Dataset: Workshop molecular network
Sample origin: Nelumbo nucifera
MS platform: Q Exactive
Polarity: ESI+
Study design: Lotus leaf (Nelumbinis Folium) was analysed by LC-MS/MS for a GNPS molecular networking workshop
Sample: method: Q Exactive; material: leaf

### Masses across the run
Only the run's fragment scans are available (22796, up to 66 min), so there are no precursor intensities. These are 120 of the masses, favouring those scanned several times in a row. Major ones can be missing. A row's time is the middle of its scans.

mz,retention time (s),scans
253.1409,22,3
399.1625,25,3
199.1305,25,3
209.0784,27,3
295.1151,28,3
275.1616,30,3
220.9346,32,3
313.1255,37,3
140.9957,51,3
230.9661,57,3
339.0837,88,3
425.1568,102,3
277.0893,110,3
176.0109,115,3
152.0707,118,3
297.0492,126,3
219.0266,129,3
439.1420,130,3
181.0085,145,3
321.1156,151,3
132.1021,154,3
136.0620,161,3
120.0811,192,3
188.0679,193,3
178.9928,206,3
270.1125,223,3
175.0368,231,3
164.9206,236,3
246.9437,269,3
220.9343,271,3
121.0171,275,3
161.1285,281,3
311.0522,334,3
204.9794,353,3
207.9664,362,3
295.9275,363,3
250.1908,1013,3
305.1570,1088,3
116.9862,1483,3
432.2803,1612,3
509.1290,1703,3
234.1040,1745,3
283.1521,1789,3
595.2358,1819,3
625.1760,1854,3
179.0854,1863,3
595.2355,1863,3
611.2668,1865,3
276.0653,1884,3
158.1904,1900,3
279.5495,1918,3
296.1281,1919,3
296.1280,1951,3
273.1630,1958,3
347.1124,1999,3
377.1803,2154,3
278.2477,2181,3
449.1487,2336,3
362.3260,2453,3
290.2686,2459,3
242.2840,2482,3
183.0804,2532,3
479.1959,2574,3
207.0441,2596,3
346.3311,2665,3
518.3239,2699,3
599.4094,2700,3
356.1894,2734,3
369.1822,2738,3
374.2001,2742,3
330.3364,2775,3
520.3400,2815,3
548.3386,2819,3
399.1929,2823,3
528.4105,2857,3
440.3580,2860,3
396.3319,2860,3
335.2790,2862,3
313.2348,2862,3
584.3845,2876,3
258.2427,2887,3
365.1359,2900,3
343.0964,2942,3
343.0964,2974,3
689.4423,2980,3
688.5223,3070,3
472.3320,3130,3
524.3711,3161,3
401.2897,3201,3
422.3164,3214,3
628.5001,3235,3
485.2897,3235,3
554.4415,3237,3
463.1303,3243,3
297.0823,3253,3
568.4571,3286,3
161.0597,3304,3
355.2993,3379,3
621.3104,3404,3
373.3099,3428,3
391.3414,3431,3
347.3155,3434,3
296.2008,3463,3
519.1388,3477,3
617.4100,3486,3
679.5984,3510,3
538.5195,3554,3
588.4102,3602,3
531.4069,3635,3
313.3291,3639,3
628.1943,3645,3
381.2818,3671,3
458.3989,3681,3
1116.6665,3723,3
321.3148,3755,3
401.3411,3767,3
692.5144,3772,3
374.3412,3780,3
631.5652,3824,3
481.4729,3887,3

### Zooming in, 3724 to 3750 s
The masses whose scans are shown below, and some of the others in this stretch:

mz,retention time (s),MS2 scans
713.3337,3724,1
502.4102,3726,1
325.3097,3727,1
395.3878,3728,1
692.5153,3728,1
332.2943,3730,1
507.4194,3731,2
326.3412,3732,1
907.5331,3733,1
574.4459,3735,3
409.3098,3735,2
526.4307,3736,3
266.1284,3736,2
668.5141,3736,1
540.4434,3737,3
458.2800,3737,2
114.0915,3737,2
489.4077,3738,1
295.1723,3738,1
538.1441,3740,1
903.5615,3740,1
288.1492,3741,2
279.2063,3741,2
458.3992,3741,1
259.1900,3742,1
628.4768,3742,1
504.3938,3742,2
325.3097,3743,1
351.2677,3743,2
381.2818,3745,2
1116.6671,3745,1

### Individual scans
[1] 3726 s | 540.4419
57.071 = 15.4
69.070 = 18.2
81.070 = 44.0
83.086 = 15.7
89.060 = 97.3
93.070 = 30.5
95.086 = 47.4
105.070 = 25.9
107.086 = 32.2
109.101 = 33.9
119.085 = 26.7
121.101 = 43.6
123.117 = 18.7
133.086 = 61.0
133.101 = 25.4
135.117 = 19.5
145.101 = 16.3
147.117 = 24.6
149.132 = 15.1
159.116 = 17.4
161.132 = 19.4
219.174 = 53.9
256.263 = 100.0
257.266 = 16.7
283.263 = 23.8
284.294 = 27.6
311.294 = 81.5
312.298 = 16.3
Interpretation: Low-mass fragments fit 149.132 C11H17+, 147.117 C11H15+, 145.101 C11H13+, 135.117 C10H15+, 133.101 C10H13+, 133.086 C6H13O3+, 123.117 C9H15+, 121.101 C9H13+, 119.085 C9H11+, 109.101 C8H13+, 107.086 C8H11+, 105.070 C8H9+, 95.086 C7H11+, 93.070 C7H9+, 89.060 C4H9O2+, 83.086 C6H11+, 81.070 C6H9+, 69.070 C5H9+. Possible markers: 133.086 (polyethylene glycol unit), 89.060 (polyethylene glycol unit). No confident formula. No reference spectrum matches.

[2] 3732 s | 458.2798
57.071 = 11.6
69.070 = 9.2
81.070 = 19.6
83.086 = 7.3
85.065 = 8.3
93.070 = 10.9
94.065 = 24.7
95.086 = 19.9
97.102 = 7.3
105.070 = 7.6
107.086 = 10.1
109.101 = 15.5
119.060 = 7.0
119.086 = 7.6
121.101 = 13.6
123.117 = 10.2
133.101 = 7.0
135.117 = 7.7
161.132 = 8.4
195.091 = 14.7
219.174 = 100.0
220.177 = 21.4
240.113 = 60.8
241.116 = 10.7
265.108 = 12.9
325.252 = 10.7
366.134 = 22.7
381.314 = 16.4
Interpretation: Low-mass fragments fit 161.132 C12H17+, 135.117 C10H15+, 133.101 C10H13+, 123.117 C9H15+, 121.101 C9H13+, 119.086 C9H11+, 119.060 C7H7N2+, 109.101 C8H13+, 107.086 C8H11+, 105.070 C8H9+, 97.102 C7H13+, 95.086 C7H11+, 94.065 C6H8N+, 93.070 C7H9+, 85.065 C5H9O+, 83.086 C6H11+, 81.070 C6H9+, 69.070 C5H9+. No confident formula. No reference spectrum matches.

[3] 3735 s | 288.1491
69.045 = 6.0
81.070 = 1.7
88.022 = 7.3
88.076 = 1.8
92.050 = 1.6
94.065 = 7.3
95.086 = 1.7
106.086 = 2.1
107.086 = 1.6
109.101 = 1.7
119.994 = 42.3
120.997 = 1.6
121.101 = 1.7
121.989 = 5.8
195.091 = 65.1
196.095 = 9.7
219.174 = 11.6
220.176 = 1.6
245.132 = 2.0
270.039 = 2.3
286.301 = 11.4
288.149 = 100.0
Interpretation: [M+H]+ of C19H17N3; a weak lead is Triphenylguanidine, c1ccc(N=C(Nc2ccccc2)Nc2ccccc2)cc1 or something close to it.

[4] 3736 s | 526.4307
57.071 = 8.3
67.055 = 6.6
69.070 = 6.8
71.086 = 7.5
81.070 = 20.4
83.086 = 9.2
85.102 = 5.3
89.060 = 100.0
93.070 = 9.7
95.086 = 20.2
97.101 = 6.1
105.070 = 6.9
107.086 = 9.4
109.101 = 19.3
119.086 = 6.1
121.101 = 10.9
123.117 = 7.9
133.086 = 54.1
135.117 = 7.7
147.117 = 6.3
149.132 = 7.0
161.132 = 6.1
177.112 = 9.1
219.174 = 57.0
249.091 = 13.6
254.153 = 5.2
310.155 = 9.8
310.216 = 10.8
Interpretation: Best ion formula, uncertain: C27H60NO8+. The call may need more than this one scan. Confidence 0.75.
Structure candidates for C27H56O8 [M+NH4]+, most likely first:
- CCCCCCCCCCCCCOCCOCCOCCOCCOCCOCCOCCO 26%
- CC(C)CCCCCCCCCCOCCOCCOCCOCCOCCOCCOCCO 6%
- something else 68%
Fragment ions:
- 219.174 = C15H23O+
- 161.132 = C12H17+
- 149.132 = C11H17+
- 147.117 = C11H15+
- 135.117 = C10H15+
- 123.117 = C9H15+
- 121.101 = C9H13+
- 119.086 = C9H11+
- 109.101 = C8H13+
- 107.086 = C8H11+
- 105.070 = C8H9+
- 97.101 = C7H13+
- 95.086 = C7H11+
- 93.070 = C7H9+
- 85.102 = C6H13+
- 83.086 = C6H11+
- 81.070 = C6H9+
- 71.086 = C5H11+
- 69.070 = C5H9+
- 67.055 = C5H7+
- 57.071 = C4H9+

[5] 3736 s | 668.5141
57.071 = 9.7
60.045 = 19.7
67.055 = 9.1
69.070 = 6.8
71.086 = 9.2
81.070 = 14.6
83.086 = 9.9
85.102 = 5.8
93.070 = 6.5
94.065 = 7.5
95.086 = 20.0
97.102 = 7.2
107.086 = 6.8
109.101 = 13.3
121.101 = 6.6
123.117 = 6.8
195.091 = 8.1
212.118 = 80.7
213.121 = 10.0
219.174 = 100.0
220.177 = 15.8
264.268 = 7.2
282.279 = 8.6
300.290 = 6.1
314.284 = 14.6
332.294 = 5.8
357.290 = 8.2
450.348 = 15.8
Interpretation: Low-mass fragments fit 123.117 C9H15+, 121.101 C9H13+, 109.101 C8H13+, 107.086 C8H11+, 97.102 C7H13+, 95.086 C7H11+, 94.065 C6H8N+, 93.070 C7H9+, 85.102 C6H13+, 83.086 C6H11+, 81.070 C6H9+, 67.055 C5H7+. No confident formula. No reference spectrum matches.

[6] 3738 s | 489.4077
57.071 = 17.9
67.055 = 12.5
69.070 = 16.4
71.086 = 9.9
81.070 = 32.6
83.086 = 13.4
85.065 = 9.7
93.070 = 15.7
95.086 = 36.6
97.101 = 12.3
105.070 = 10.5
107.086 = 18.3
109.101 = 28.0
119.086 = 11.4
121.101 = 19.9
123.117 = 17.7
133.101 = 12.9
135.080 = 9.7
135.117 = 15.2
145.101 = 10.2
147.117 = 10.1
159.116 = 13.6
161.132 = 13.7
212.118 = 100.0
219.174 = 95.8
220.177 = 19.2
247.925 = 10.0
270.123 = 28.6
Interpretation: Low-mass fragments fit 161.132 C12H17+, 147.117 C11H15+, 145.101 C11H13+, 135.117 C10H15+, 135.080 C9H11O+, 133.101 C10H13+, 123.117 C9H15+, 121.101 C9H13+, 119.086 C9H11+, 109.101 C8H13+, 107.086 C8H11+, 105.070 C8H9+, 97.101 C7H13+, 95.086 C7H11+, 93.070 C7H9+, 85.065 C5H9O+, 83.086 C6H11+, 81.070 C6H9+, 69.070 C5H9+. No confident formula. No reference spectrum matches.

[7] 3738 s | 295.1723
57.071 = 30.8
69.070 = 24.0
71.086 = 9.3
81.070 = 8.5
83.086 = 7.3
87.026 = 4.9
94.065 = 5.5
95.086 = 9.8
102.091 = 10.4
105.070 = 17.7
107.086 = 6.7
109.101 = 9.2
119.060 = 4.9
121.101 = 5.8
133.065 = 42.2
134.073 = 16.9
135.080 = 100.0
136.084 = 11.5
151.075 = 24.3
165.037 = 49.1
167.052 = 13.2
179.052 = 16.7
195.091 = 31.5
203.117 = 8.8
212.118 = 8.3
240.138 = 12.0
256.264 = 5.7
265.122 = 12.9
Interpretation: Low-mass fragments fit 135.080 C9H11O+, 133.065 C9H9O+, 121.101 C9H13+, 109.101 C8H13+, 107.086 C8H11+, 105.070 C8H9+, 102.091 C5H12NO+, 95.086 C7H11+, 94.065 C6H8N+, 83.086 C6H11+, 81.070 C6H9+, 71.086 C5H11+, 69.070 C5H9+. No confident formula. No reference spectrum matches.

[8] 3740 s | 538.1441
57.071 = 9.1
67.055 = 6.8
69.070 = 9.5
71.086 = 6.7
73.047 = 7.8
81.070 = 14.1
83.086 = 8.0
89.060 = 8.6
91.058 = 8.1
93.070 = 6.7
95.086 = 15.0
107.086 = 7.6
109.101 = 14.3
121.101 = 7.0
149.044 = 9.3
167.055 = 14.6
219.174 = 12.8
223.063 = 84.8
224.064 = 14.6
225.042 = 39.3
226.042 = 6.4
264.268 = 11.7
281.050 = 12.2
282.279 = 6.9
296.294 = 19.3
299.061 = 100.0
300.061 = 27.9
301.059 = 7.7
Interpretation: Low-mass fragments fit 149.044 C5H9O5+, 121.101 C9H13+, 109.101 C8H13+, 107.086 C8H11+, 95.086 C7H11+, 93.070 C7H9+, 89.060 C4H9O2+, 83.086 C6H11+, 81.070 C6H9+, 71.086 C5H11+, 69.070 C5H9+, 67.055 C5H7+. No confident formula. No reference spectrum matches.

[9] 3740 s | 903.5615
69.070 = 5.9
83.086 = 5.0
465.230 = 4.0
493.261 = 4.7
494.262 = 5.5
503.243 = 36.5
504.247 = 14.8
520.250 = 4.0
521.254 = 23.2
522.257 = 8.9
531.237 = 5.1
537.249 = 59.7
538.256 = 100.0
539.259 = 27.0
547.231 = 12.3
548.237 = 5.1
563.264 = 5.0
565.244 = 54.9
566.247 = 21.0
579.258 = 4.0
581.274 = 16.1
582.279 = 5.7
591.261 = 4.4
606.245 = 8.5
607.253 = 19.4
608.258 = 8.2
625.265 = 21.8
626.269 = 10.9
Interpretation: [M+H]+ of C55H74N4O7; a weak lead is C=Cc1c(C)c2cc3nc(c4c5nc(cc6[nH]c(cc1[nH]2)c(C)c6CC)C(C)=C5C(=O)OC4(O)C(=O)OC)C(CCC(=O)OCC=C(C)CCCC(C)CCCC(C)CCCC(C)C)C3C or something close to it. Confidence 0.60. Likely class: Tetrapyrroles and derivatives.
Fragment ions:
- 625.265 = C35H37N4O7+
- 591.261 = C35H35N4O5+
- 565.244 = C33H33N4O5+
- 547.231 = C30H33N3O7+•
- 538.256 = C29H36N3O7+
- 537.249 = C32H33N4O4+
- 493.261 = C31H33N4O2+
- 83.086 = C6H11+
- 69.070 = C5H9+

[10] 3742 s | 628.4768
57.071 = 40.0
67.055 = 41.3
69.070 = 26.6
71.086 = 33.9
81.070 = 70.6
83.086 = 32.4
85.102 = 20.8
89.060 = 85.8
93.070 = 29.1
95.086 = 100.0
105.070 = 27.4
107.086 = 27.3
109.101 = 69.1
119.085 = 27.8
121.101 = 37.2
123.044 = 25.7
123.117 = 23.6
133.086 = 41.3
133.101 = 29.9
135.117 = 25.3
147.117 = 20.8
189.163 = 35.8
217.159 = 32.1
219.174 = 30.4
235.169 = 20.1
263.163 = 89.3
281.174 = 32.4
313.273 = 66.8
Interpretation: Low-mass fragments fit 147.117 C11H15+, 135.117 C10H15+, 133.101 C10H13+, 133.086 C6H13O3+, 123.117 C9H15+, 123.044 C7H7O2+, 121.101 C9H13+, 119.085 C9H11+, 109.101 C8H13+, 107.086 C8H11+, 105.070 C8H9+, 95.086 C7H11+, 93.070 C7H9+, 89.060 C4H9O2+, 85.102 C6H13+, 83.086 C6H11+, 81.070 C6H9+, 71.086 C5H11+, 69.070 C5H9+. Possible markers: 133.086 (polyethylene glycol unit), 89.060 (polyethylene glycol unit). No confident formula. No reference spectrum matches.

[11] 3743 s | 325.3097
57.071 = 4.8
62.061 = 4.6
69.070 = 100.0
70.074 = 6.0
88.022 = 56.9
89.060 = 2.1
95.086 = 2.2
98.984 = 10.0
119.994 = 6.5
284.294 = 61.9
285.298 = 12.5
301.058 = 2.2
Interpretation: Likely formula C21H40O2 ([M+H]+, ion C21H41O2+). Some main peaks are unassigned, so the spectrum may be mixed.

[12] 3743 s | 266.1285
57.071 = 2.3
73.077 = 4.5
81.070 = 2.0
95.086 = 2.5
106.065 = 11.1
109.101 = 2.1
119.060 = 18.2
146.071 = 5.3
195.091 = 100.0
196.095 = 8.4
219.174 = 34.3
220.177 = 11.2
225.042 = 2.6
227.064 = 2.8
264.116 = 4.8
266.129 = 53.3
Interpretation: Best ion formula, uncertain: C16H16N3O+. Confidence 0.59.
Structure candidates for C16H15N3O [M+H]+, most likely first:
- 2-anilino-1-phenyl-4,5-dihydropyrimidin-6-one, O=C1CCN=C(Nc2ccccc2)N1c1ccccc1 37%
- something else 63%
Fragment ions:
- 266.129 = C16H16N3O+ (precursor)
- 195.091 = C13H11N2+
- 146.071 = C8H8N3+
- 119.060 = C7H7N2+
- 106.065 = C7H8N+
- 73.077 = C3H9N2+

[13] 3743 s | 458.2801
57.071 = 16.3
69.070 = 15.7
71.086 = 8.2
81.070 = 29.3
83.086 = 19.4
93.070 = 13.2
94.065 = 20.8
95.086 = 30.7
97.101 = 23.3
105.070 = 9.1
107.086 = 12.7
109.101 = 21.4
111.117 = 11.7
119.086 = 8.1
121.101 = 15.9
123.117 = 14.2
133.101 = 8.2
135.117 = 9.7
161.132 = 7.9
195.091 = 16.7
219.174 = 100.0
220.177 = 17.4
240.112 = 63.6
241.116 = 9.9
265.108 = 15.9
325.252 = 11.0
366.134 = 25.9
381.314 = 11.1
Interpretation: Low-mass fragments fit 161.132 C12H17+, 135.117 C10H15+, 133.101 C10H13+, 123.117 C9H15+, 121.101 C9H13+, 119.086 C9H11+, 111.117 C8H15+, 109.101 C8H13+, 107.086 C8H11+, 105.070 C8H9+, 97.101 C7H13+, 95.086 C7H11+, 94.065 C6H8N+, 93.070 C7H9+, 83.086 C6H11+, 81.070 C6H9+, 71.086 C5H11+, 69.070 C5H9+. No confident formula. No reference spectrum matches.

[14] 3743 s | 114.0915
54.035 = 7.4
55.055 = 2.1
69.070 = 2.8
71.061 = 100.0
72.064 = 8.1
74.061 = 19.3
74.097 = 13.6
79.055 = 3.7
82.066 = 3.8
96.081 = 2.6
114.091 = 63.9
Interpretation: Likely formula C6H11NO ([M+H]+, ion C6H12NO+). Some main peaks are unassigned, so the spectrum may be mixed.

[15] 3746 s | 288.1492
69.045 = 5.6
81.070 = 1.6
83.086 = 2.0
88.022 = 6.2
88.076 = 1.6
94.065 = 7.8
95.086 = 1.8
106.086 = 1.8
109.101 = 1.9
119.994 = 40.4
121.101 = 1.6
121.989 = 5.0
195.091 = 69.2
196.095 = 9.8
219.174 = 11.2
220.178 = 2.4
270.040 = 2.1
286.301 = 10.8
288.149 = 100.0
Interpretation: [M+H]+ of C19H17N3; a weak lead is Triphenylguanidine, c1ccc(N=C(Nc2ccccc2)Nc2ccccc2)cc1 or something close to it. Confidence 0.57. Likely class: Benzene and substituted derivatives.
Structure candidates for C19H17N3 [M+H]+, most likely first:
- Triphenylguanidine, c1ccc(N=C(Nc2ccccc2)Nc2ccccc2)cc1 47%
- C.I. Basic Red 9, N=C1C=CC(=C(c2ccc(N)cc2)c2ccc(N)cc2)C=C1 3%
- something else 50%
Fragment ions:
- 288.149 = C19H18N3+ (precursor)
- 195.091 = C13H11N2+
- 94.065 = C6H8N+
- 69.045 = C3H5N2+

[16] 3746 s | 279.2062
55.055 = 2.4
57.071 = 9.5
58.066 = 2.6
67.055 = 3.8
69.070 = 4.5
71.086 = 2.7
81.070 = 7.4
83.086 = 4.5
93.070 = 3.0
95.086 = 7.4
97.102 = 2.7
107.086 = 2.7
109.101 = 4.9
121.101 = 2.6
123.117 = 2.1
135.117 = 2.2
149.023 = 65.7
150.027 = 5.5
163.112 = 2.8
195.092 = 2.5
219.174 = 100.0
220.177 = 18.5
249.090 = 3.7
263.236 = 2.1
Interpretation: Best ion formula, uncertain: C16H27N2O2+. Confidence 0.68.
Structure candidates for C16H26N2O2 [M+H]+, most likely first:
- (3,5-ditert-butyl-4-hydroxyphenyl)methylurea, CC(C)(C)c1cc(CNC(N)=O)cc(C(C)(C)C)c1O 13%
- CN(Cc1cc(C(C)(C)C)c(O)c(C(C)(C)C)c1)N=O (in silico) 9%
- something else 78%
Fragment ions:
- 219.174 = C15H23O+
- 109.101 = C8H13+
- 95.086 = C7H11+
- 83.086 = C6H11+
- 81.070 = C6H9+
- 69.070 = C5H9+
- 57.071 = C4H9+

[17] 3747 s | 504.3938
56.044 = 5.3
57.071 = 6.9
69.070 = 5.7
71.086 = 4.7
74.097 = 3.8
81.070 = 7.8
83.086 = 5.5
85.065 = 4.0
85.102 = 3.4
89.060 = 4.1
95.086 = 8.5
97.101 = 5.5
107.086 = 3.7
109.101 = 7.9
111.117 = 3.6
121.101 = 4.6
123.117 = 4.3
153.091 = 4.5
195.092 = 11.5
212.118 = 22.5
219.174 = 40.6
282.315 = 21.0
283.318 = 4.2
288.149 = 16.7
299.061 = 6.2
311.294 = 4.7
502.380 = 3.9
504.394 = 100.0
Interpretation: Low-mass fragments fit 123.117 C9H15+, 121.101 C9H13+, 111.117 C8H15+, 109.101 C8H13+, 107.086 C8H11+, 97.101 C7H13+, 95.086 C7H11+, 89.060 C4H9O2+, 85.102 C6H13+, 85.065 C5H9O+, 83.086 C6H11+, 81.070 C6H9+, 74.097 C4H12N+, 69.070 C5H9+. No confident formula. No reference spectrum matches.

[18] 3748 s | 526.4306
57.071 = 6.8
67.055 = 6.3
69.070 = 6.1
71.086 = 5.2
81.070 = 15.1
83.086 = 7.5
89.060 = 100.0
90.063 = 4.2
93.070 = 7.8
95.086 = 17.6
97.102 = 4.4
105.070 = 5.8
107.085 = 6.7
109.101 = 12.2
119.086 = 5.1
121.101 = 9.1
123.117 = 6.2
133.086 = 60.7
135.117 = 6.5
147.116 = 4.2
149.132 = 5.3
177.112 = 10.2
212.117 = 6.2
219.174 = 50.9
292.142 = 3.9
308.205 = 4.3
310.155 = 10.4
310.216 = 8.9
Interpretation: Best ion formula, uncertain: C27H60NO8+. The call may need more than this one scan. Confidence 0.63.
Structure candidates for C27H56O8 [M+NH4]+, most likely first:
- CCCCCCCCCCCCCOCCOCCOCCOCCOCCOCCOCCO 10%
- CC(C)CCCCCCCCCCOCCOCCOCCOCCOCCOCCOCCO 7%
- something else 83%
Fragment ions:
- 219.174 = C15H23O+
- 149.132 = C11H17+
- 147.116 = C11H15+
- 135.117 = C10H15+
- 123.117 = C9H15+
- 121.101 = C9H13+
- 119.086 = C9H11+
- 109.101 = C8H13+
- 107.085 = C8H11+
- 105.070 = C8H9+
- 97.102 = C7H13+
- 95.086 = C7H11+
- 93.070 = C7H9+
- 83.086 = C6H11+
- 81.070 = C6H9+
- 71.086 = C5H11+
- 69.070 = C5H9+
- 67.055 = C5H7+
- 57.071 = C4H9+

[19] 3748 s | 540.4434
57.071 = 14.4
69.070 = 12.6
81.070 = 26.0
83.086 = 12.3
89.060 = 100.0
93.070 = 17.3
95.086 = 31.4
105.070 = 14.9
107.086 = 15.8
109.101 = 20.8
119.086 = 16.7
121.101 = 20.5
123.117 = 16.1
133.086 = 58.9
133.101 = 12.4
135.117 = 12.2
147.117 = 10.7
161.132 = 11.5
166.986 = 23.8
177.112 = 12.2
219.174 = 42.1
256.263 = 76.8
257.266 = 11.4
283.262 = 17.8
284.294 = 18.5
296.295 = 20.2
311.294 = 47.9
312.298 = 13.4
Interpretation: Low-mass fragments fit 161.132 C12H17+, 147.117 C11H15+, 135.117 C10H15+, 133.086 C6H13O3+, 123.117 C9H15+, 121.101 C9H13+, 119.086 C9H11+, 109.101 C8H13+, 107.086 C8H11+, 105.070 C8H9+, 95.086 C7H11+, 93.070 C7H9+, 89.060 C4H9O2+, 83.086 C6H11+, 81.070 C6H9+, 69.070 C5H9+. Possible markers: 133.086 (polyethylene glycol unit), 89.060 (polyethylene glycol unit). No confident formula. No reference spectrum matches.

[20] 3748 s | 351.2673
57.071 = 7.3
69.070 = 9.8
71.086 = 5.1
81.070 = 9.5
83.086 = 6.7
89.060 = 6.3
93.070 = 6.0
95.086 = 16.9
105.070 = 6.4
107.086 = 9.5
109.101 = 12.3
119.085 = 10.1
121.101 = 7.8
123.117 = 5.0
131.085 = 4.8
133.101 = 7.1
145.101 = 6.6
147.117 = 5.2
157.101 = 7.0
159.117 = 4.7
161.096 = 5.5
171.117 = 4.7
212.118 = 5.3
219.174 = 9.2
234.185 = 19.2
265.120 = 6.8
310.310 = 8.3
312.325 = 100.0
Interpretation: Low-mass fragments fit 161.096 C11H13O+, 157.101 C12H13+, 147.117 C11H15+, 133.101 C10H13+, 121.101 C9H13+, 119.085 C9H11+, 109.101 C8H13+, 107.086 C8H11+, 105.070 C8H9+, 95.086 C7H11+, 93.070 C7H9+, 89.060 C4H9O2+, 83.086 C6H11+, 81.070 C6H9+, 71.086 C5H11+. No confident formula. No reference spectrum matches.

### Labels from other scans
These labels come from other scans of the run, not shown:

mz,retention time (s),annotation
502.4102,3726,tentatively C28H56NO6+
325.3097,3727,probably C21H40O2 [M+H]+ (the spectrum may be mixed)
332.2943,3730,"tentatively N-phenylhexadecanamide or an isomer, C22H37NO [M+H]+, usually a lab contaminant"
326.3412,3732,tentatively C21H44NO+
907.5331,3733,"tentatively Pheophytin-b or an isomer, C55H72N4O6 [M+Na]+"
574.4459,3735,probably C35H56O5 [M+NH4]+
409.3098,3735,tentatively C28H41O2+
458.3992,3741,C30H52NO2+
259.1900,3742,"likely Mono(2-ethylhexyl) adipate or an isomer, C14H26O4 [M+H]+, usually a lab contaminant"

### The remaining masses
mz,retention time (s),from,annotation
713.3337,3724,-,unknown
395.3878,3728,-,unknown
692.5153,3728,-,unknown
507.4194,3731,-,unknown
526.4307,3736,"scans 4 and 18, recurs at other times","tentatively C27H60NO8+ (perhaps background, or a peak's tail)"
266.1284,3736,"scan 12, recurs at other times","tentatively C16H16N3O+ (perhaps background, or a peak's tail)"
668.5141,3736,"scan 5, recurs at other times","unknown (perhaps background, or a peak's tail)"
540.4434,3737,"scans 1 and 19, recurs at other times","unknown (perhaps background, or a peak's tail)"
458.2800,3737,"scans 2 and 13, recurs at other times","unknown (perhaps background, or a peak's tail)"
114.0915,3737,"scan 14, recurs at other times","probably C6H11NO [M+H]+ (the spectrum may be mixed) (perhaps background, or a peak's tail)"
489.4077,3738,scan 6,unknown
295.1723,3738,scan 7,unknown
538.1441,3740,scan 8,unknown
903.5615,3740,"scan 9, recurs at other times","tentatively C=Cc1c(C)c2cc3nc(c4c5nc(cc6[nH]c(cc1[nH]2)c(C)c6CC)C(C)=C5C(=O)OC4(O)C(=O)OC)C(CCC(=O)OCC=C(C)CCCC(C)CCCC(C)CCCC(C)C)C3C or an isomer, C55H74N4O7 [M+H]+ (perhaps background, or a peak's tail)"
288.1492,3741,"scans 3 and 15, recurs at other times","tentatively Triphenylguanidine or an isomer, C19H17N3 [M+H]+, usually a lab contaminant (perhaps background, or a peak's tail)"
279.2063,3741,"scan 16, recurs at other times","tentatively C16H27N2O2+ (perhaps background, or a peak's tail)"
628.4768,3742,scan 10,unknown
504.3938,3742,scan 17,unknown
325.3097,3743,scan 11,probably C21H40O2 [M+H]+ (the spectrum may be mixed)
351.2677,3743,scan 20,unknown
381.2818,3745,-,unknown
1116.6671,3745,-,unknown